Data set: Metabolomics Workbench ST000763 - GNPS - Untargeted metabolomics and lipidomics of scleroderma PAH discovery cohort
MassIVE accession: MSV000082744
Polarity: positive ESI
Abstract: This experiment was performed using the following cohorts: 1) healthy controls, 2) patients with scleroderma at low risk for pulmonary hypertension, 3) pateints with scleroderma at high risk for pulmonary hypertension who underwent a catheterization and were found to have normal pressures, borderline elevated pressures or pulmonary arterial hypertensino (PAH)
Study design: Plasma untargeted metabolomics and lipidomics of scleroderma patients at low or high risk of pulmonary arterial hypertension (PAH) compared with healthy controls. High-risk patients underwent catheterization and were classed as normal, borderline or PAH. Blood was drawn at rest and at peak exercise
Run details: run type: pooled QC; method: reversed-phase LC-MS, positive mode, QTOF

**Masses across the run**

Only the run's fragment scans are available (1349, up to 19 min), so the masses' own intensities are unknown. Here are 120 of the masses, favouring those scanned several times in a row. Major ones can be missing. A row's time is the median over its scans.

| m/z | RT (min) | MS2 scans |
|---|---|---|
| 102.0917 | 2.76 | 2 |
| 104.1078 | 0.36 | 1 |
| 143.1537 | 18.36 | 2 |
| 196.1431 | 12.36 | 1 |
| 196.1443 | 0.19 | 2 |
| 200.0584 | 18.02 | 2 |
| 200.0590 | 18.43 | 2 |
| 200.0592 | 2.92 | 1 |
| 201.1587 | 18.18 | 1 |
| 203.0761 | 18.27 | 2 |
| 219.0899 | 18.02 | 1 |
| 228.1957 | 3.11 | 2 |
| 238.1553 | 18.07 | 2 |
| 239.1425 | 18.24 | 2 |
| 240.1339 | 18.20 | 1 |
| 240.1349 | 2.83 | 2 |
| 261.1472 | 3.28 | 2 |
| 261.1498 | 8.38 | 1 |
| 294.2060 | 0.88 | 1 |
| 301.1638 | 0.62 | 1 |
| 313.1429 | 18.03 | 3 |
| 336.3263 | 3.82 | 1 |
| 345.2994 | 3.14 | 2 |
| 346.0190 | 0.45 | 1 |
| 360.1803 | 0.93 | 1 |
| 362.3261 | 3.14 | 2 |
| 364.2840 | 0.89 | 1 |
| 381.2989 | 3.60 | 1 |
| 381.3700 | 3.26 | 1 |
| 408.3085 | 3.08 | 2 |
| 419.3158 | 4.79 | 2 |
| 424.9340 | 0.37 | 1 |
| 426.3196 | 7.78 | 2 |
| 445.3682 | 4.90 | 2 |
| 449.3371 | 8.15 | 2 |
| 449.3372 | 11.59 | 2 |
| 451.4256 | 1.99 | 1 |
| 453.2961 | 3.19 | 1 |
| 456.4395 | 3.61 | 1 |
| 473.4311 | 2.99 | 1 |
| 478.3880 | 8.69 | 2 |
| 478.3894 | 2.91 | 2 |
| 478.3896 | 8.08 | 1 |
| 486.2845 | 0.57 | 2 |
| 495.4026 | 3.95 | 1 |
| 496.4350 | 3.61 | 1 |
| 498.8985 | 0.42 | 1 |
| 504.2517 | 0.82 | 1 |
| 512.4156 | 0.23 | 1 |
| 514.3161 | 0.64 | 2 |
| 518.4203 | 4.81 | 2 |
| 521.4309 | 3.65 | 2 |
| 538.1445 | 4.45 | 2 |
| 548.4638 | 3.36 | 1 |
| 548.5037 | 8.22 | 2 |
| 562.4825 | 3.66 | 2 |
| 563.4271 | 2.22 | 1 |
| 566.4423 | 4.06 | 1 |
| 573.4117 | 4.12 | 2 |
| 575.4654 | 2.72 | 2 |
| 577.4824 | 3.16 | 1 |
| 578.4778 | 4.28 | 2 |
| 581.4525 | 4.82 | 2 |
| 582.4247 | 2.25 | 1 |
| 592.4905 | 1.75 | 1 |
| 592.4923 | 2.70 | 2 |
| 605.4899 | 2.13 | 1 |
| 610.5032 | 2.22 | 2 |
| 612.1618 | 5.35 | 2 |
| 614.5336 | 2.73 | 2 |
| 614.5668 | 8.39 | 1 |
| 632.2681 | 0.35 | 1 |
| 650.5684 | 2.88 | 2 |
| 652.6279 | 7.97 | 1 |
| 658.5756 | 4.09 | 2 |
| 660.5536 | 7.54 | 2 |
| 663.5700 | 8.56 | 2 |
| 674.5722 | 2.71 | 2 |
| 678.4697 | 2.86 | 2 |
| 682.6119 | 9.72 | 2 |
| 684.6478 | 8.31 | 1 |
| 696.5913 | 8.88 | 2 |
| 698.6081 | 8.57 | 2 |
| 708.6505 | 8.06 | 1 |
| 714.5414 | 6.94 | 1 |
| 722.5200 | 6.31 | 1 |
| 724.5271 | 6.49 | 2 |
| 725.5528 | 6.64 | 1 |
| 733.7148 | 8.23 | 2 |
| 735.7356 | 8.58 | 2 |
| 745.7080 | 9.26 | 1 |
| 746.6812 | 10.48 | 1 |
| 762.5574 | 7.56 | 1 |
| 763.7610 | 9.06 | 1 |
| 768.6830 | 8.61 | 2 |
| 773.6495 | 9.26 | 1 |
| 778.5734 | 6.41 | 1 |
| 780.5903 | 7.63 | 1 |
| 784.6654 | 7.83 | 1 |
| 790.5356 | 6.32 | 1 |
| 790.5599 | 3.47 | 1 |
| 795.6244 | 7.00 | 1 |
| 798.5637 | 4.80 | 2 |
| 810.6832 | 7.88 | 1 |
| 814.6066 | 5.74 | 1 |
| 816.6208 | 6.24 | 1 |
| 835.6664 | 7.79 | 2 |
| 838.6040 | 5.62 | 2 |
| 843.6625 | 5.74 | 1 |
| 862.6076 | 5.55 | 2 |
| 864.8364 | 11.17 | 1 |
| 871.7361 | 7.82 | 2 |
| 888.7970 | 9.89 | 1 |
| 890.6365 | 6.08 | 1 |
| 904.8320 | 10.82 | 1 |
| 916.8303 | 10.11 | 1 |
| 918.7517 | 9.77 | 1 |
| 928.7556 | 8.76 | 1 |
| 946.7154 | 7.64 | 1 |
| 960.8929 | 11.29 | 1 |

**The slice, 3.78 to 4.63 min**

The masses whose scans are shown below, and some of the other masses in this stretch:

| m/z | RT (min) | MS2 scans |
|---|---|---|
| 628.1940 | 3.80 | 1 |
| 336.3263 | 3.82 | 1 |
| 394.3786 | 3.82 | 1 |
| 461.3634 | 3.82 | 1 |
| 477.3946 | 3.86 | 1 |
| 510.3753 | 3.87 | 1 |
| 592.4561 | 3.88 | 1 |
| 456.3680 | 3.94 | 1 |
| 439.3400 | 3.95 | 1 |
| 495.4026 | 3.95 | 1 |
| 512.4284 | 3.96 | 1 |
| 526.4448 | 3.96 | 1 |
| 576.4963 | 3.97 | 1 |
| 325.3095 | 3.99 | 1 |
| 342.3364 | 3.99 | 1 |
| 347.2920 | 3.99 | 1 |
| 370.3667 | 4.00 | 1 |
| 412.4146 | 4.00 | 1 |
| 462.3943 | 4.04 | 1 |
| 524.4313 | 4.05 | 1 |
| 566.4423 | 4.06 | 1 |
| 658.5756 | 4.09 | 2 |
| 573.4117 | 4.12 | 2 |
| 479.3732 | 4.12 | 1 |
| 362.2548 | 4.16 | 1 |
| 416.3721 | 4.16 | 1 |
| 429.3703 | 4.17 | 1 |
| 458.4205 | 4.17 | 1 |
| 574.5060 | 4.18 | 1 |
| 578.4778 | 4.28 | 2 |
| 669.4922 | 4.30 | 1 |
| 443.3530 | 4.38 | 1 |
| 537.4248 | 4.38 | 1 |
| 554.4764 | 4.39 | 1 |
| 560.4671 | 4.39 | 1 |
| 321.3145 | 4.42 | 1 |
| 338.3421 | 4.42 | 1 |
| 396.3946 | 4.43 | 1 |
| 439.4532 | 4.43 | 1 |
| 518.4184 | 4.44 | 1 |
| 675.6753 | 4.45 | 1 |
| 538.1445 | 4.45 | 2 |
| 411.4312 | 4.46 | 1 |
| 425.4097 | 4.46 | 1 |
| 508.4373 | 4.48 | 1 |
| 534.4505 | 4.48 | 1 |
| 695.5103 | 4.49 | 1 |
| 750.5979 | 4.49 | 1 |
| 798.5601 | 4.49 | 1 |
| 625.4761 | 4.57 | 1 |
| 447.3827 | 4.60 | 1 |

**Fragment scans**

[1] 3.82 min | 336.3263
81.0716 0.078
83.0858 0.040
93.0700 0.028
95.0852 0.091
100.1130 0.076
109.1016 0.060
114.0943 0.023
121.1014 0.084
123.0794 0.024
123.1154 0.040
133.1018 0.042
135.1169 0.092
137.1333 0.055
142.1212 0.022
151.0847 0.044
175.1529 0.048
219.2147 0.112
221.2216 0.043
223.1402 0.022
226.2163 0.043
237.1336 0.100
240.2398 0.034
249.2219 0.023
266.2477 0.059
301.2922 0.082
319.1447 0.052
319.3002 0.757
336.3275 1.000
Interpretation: Likely formula C22H41NO ([M+H]+, ion C22H42NO+).
Peak formulas, by exact mass:
  336.3275 = C22H42NO+ precursor
  319.3002 = C22H39O+ (loss of NH3)
  266.2477 = C17H32NO+ (loss of C5H10)
  226.2163 = C14H28NO+
  137.1333 = C10H17+
  135.1169 = C10H15+
  133.1018 = C10H13+
  121.1014 = C9H13+
  109.1016 = C8H13+
  100.1130 = C6H14N+
  95.0852 = C7H11+
  83.0858 = C6H11+

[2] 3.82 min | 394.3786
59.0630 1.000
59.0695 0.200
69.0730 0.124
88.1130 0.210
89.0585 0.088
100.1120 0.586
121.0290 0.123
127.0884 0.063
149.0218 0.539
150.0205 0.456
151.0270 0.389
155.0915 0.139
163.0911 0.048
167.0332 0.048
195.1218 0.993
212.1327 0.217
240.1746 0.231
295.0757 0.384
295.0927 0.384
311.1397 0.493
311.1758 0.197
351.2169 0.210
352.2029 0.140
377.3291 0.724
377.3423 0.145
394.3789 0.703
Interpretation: Low-mass fragments fit 100.1120 C6H14N+, 88.1130 C5H14N+.

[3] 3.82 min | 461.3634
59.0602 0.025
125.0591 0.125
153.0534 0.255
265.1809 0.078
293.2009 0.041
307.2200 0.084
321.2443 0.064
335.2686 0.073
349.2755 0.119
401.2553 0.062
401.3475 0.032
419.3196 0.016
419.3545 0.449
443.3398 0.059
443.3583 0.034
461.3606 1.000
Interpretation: Mass differences fit C2H2O to 419.3545. Low-mass fragments fit 59.0602 C2H7N2+.

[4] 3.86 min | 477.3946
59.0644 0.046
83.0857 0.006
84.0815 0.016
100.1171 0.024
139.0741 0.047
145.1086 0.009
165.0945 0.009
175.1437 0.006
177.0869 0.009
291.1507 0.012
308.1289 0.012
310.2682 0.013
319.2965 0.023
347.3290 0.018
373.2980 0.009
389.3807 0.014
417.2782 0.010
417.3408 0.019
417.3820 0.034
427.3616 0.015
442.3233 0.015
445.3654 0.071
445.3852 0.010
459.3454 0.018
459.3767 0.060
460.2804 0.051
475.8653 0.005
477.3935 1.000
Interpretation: Low-mass fragments fit 84.0815 C5H10N+, 83.0857 C6H11+. Often a marker: 84.0815 (lysine or pipecolate immonium); isomers are possible.

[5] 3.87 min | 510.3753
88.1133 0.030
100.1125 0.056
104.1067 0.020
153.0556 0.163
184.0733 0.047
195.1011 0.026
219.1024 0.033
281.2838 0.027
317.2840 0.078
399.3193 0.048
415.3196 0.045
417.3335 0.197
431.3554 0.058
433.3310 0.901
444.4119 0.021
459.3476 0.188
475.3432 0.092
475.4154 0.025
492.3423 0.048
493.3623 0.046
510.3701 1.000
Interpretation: Low-mass fragments fit 153.0556 C8H9O3+, 100.1125 C6H14N+.

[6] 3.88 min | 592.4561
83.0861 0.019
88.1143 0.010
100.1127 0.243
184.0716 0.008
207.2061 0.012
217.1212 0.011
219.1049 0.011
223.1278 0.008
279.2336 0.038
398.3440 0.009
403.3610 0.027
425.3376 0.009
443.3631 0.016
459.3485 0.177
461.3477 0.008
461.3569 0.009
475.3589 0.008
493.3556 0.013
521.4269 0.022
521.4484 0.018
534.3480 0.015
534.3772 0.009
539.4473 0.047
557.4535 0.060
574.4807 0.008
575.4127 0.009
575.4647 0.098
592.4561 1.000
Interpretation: Low-mass fragments fit 100.1127 C6H14N+, 83.0861 C6H11+.

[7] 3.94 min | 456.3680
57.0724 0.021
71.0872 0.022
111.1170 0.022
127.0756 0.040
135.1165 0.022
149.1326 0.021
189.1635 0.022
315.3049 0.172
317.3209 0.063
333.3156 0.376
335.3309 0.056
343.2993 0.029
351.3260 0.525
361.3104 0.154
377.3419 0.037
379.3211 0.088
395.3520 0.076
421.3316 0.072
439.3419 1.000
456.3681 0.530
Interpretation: Likely formula C26H46O5 ([M+NH4]+, ion C26H50NO5+). Likely class: Fatty Acyls.
Chance of each structure for C26H46O5 [M+NH4]+:
  CCCCCCCCCCCCCCCCCC=C1CC(CO)(COC(C)=O)OC1=O: 0.46
  none of these: 0.54
Peak formulas, by exact mass:
  456.3681 = C26H50NO5+ precursor
  439.3419 = C26H47O5+ (loss of NH3)
  421.3316 = C26H45O4+ (loss of H2O + NH3)
  395.3520 = C25H47O3+ (loss of CH3NO2)
  379.3211 = C24H43O3+ (loss of C2H7NO2)
  361.3104 = C24H41O2+
  351.3260 = C23H43O2+
  335.3309 = C23H43O+
  333.3156 = C23H41O+
  317.3209 = C23H41+
  315.3049 = C23H39+
  127.0756 = C7H11O2+

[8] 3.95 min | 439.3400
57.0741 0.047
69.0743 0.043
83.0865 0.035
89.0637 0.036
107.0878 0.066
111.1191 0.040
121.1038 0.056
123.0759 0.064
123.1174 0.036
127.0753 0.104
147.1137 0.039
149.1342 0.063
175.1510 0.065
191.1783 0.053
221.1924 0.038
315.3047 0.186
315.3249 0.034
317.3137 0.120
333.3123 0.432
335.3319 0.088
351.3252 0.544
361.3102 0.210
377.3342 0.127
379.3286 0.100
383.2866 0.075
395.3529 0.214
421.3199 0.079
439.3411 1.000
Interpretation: Elutes with scan 7, and together they fit one molecule, C26H46O5, as [M+NH4]+ there and [M+H]+ here. The ion is then C26H47O5+.
Chance of each structure for C26H46O5 [M+H]+:
  CCCCCCCCCCCCCCCCCC=C1CC(CO)(COC(C)=O)OC1=O: 0.35
  none of these: 0.65
Peak formulas, by exact mass:
  439.3411 = C26H47O5+ precursor
  395.3529 = C25H47O3+ (loss of CO2)
  361.3102 = C24H41O2+ (loss of C2H6O3)
  351.3252 = C23H43O2+ (loss of C3H4O3)
  335.3319 = C23H43O+
  315.3249 = C20H43O2+
  315.3047 = C23H39+
  127.0753 = C7H11O2+
  123.1174 = C9H15+
  83.0865 = C6H11+

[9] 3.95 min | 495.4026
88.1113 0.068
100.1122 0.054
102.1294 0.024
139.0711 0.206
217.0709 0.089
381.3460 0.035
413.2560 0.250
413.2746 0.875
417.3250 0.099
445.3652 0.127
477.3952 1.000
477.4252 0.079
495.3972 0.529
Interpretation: Mass differences fit H2O to 477.3952. Low-mass fragments fit 100.1122 C6H14N+.

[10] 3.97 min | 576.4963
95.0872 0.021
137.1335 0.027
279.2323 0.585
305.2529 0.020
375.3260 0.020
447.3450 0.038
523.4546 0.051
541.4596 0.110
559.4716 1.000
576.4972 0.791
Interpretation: Likely formula C36H62O4 ([M+NH4]+, ion C36H66NO4+). Likely class: Fatty Acyls.
Peak formulas, by exact mass:
  576.4972 = C36H66NO4+ precursor
  559.4716 = C36H63O4+ (loss of NH3)
  541.4596 = C36H61O3+ (loss of H2O + NH3)
  523.4546 = C36H59O2+ (loss of 2 H2O + NH3)
  279.2323 = C18H31O2+

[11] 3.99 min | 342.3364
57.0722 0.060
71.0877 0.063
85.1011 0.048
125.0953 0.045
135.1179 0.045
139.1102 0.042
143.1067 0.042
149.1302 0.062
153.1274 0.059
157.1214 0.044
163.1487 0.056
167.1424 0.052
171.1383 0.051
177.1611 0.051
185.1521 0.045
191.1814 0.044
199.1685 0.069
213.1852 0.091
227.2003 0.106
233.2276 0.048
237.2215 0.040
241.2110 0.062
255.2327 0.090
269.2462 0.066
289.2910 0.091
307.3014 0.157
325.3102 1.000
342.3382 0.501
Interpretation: Composition C21H44NO2+; not identified further.
Chance of each structure for C21H40O2 [M+NH4]+:
  10-[(1R,2S)-2-octylcyclopropyl]decanoic acid, CCCCCCCCC1CC1CCCCCCCCCC(=O)O: 0.10
  none of these: 0.90
Peak formulas, by exact mass:
  342.3382 = C21H44NO2+ precursor
  325.3102 = C21H41O2+ (loss of NH3)
  307.3014 = C21H39O+ (loss of H2O + NH3)
  289.2910 = C21H37+ (loss of 2 H2O + NH3)
  255.2327 = C16H31O2+ (loss of C5H13N)
  227.2003 = C14H27O2+
  213.1852 = C13H25O2+
  199.1685 = C12H23O2+
  171.1383 = C10H19O2+
  167.1424 = C11H19O+
  163.1487 = C12H19+
  153.1274 = C10H17O+
  143.1067 = C8H15O2+
  135.1179 = C10H15+
  85.1011 = C6H13+

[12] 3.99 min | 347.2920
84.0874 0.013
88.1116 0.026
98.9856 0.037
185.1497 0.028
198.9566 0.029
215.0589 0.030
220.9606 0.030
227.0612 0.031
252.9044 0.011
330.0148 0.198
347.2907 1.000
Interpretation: Tentative composition C21H40NaO2+. This ion alone may not settle the call.

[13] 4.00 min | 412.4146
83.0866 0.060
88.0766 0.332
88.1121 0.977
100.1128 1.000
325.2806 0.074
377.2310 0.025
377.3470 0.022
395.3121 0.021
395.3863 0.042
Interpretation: Likely formula C26H53NO2 ([M+H]+, ion C26H54NO2+).
Chance of each structure for C26H53NO2 [M+H]+:
  CCCCCCCCCCCCCCCCCCCC(=O)NCCCCCCO (in silico): 0.18
  N-(1-hydroxyhexan-2-yl)icosanamide, CCCCCCCCCCCCCCCCCCCC(=O)NC(CO)CCCC: 0.11
  none of these: 0.71
Peak formulas, by exact mass:
  100.1128 = C6H14N+
  88.1121 = C5H14N+
  88.0766 = C4H10NO+
  83.0866 = C6H11+

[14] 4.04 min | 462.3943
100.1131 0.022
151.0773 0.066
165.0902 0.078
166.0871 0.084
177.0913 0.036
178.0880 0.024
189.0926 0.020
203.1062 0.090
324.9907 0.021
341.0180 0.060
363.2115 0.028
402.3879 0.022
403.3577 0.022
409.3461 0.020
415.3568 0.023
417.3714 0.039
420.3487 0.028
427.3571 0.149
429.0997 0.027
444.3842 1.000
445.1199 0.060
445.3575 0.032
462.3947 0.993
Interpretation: Tentative composition C29H52NO3+.
Peak formulas, by exact mass:
  462.3947 = C29H52NO3+ precursor
  444.3842 = C29H50NO2+ (loss of H2O)
  427.3571 = C29H47O2+ (loss of H2O + NH3)
  203.1062 = C13H15O2+
  166.0871 = C9H12NO2+

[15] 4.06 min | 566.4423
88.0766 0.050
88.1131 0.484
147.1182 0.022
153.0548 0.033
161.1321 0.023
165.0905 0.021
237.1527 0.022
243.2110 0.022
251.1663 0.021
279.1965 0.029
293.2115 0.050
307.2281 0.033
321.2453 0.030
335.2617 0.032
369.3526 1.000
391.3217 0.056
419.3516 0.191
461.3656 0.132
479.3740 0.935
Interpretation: Composition C33H60NO6+; not identified further. Likely class: Steroids and steroid derivatives.
Peak formulas, by exact mass:
  479.3740 = C29H51O5+ (loss of C4H9NO)
  419.3516 = C27H47O3+
  391.3217 = C25H43O3+
  369.3526 = C27H45+
  293.2115 = C18H29O3+

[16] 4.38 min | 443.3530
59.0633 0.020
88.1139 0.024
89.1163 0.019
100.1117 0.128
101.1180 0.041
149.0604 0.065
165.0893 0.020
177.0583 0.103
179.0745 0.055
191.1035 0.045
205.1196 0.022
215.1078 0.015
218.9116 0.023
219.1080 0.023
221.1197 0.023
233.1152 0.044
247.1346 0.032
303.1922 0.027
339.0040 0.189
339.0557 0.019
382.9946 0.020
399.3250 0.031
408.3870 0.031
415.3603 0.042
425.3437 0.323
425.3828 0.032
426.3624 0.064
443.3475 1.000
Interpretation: Mass differences fit H2O to 425.3437, CO to 415.3603. Low-mass fragments fit 100.1117 C6H14N+.

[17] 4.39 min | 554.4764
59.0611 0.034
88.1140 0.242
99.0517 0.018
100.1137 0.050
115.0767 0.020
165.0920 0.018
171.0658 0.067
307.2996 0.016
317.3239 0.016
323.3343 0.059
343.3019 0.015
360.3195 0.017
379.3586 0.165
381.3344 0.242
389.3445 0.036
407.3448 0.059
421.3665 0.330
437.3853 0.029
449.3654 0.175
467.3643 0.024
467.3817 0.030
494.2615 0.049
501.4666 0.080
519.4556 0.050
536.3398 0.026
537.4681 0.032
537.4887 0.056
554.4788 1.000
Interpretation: Low-mass fragments fit 165.0920 C10H13O2+, 59.0611 C2H7N2+.

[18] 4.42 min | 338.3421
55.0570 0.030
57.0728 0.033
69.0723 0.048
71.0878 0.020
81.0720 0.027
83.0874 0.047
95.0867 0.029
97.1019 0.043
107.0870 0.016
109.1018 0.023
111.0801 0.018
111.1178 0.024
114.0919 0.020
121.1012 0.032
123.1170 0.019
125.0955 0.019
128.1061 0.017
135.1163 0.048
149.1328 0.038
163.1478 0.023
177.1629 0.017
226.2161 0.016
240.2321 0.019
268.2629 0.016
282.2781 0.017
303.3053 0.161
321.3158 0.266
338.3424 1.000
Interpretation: Composition C22H44NO+; not identified further. Likely class: Fatty Acyls.
Peak formulas, by exact mass:
  338.3424 = C22H44NO+ precursor
  321.3158 = C22H41O+ (loss of NH3)
  303.3053 = C22H39+ (loss of H2O + NH3)
  282.2781 = C18H36NO+ (loss of C4H8)
  268.2629 = C17H34NO+ (loss of C5H10)
  240.2321 = C15H30NO+ (loss of C7H14)
  226.2161 = C14H28NO+
  163.1478 = C12H19+
  149.1328 = C11H17+
  135.1163 = C10H15+
  125.0955 = C8H13O+
  123.1170 = C9H15+
  121.1012 = C9H13+
  114.0919 = C6H12NO+
  111.1178 = C8H15+
  111.0801 = C7H11O+
  109.1018 = C8H13+
  97.1019 = C7H13+

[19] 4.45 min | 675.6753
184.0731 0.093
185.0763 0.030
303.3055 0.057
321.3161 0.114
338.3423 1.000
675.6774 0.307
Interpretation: Composition C44H87N2O2+; not identified further. Likely class: Fatty Acyls.
Peak formulas, by exact mass:
  675.6774 = C44H87N2O2+ precursor
  338.3423 = C22H44NO+
  321.3161 = C22H41O+
  303.3055 = C22H39+

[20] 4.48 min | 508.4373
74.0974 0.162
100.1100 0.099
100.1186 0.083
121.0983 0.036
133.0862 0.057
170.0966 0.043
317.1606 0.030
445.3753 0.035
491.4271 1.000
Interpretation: Low-mass fragments fit 133.0862 C6H13O3+, 74.0974 C4H12N+.

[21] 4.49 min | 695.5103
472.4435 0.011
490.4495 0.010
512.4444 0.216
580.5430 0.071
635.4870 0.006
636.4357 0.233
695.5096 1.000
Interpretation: Lipid SM 32:2;O2 (C37H73N2O6P, [M+Na]+); chains and positions are not fixed.
Peak formulas, by exact mass:
  695.5096 = C37H73N2NaO6P+ precursor
  636.4357 = C34H64NNaO6P+ (loss of C3H9N)

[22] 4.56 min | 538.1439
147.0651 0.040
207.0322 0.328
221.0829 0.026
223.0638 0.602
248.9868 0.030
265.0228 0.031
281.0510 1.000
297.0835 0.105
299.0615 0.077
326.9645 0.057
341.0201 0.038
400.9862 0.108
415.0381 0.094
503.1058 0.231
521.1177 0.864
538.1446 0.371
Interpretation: Reads as siloxane background ion.

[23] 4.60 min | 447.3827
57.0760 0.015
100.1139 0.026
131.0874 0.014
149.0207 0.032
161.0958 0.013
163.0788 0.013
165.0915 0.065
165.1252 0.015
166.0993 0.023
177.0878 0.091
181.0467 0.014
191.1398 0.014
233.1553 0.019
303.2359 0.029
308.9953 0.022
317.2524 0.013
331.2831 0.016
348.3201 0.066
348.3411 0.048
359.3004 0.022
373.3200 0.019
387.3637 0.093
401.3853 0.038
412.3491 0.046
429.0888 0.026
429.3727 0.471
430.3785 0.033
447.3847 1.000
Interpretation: Likely formula C29H50O3 ([M+H]+, ion C29H51O3+).
Chance of each structure for C29H50O3 [M+H]+:
  Tocopherylquinone, CC1=C(C)C(=O)C(CCC(C)(O)CCCC(C)CCCC(C)CCCC(C)C)=C(C)C1=O: 0.47
  none of these: 0.53
Peak formulas, by exact mass:
  447.3847 = C29H51O3+ precursor
  429.3727 = C29H49O2+ (loss of H2O)
  387.3637 = C27H47O+ (loss of C2H4O2)
  233.1553 = C15H21O2+
  165.0915 = C10H13O2+

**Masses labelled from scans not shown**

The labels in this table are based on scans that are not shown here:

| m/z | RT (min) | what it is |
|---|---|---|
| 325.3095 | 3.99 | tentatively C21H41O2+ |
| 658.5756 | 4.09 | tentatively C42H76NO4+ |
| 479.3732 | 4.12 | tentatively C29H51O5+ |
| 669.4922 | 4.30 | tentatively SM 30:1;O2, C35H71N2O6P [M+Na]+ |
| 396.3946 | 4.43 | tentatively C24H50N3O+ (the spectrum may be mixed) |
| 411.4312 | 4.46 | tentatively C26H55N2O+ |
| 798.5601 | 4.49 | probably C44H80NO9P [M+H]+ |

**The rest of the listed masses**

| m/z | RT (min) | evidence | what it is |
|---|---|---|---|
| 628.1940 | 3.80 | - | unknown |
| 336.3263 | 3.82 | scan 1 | probably C22H41NO [M+H]+ |
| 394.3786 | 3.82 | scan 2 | unknown |
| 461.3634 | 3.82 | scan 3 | unknown |
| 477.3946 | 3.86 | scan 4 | unknown |
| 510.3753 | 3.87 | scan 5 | unknown |
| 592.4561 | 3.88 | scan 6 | unknown |
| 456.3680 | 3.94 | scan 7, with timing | probably [M+NH4]+ of the molecule that gives 439.3400 (C26H46O5) |
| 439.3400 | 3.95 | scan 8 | probably C26H46O5 [M+H]+ |
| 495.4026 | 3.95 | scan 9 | unknown |
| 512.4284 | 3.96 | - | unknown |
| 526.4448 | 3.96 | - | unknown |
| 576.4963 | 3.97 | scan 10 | probably C36H62O4 [M+NH4]+ |
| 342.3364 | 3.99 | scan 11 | C21H44NO2+ |
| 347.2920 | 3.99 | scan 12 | tentatively C21H40NaO2+ |
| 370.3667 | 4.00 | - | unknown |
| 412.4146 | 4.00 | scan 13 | probably C26H53NO2 [M+H]+ |
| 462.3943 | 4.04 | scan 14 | tentatively C29H52NO3+ |
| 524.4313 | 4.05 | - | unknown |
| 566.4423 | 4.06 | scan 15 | C33H60NO6+ |
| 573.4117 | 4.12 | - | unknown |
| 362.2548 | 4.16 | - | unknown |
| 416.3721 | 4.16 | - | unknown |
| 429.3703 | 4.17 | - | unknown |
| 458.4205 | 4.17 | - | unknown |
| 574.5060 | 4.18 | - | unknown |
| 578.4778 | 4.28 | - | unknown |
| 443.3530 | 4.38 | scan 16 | unknown |
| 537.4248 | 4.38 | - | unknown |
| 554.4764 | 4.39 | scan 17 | unknown |
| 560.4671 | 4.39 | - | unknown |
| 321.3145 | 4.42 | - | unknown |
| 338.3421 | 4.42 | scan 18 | C22H44NO+ |
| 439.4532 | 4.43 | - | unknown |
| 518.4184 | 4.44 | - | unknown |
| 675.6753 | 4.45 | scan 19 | C44H87N2O2+ |
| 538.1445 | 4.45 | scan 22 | probably a siloxane background ion |
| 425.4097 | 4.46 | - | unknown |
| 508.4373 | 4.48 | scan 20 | unknown |
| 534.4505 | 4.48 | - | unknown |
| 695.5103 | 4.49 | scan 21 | SM 32:2;O2, C37H73N2O6P [M+Na]+ |
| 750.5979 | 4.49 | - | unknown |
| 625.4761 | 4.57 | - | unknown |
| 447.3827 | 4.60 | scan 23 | probably C29H50O3 [M+H]+ |

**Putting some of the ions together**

- At 3.95 min, 2 masses probably come from one molecule, C26H46O5: 439.3400 [M+H]+ and 456.3680 [M+NH4]+.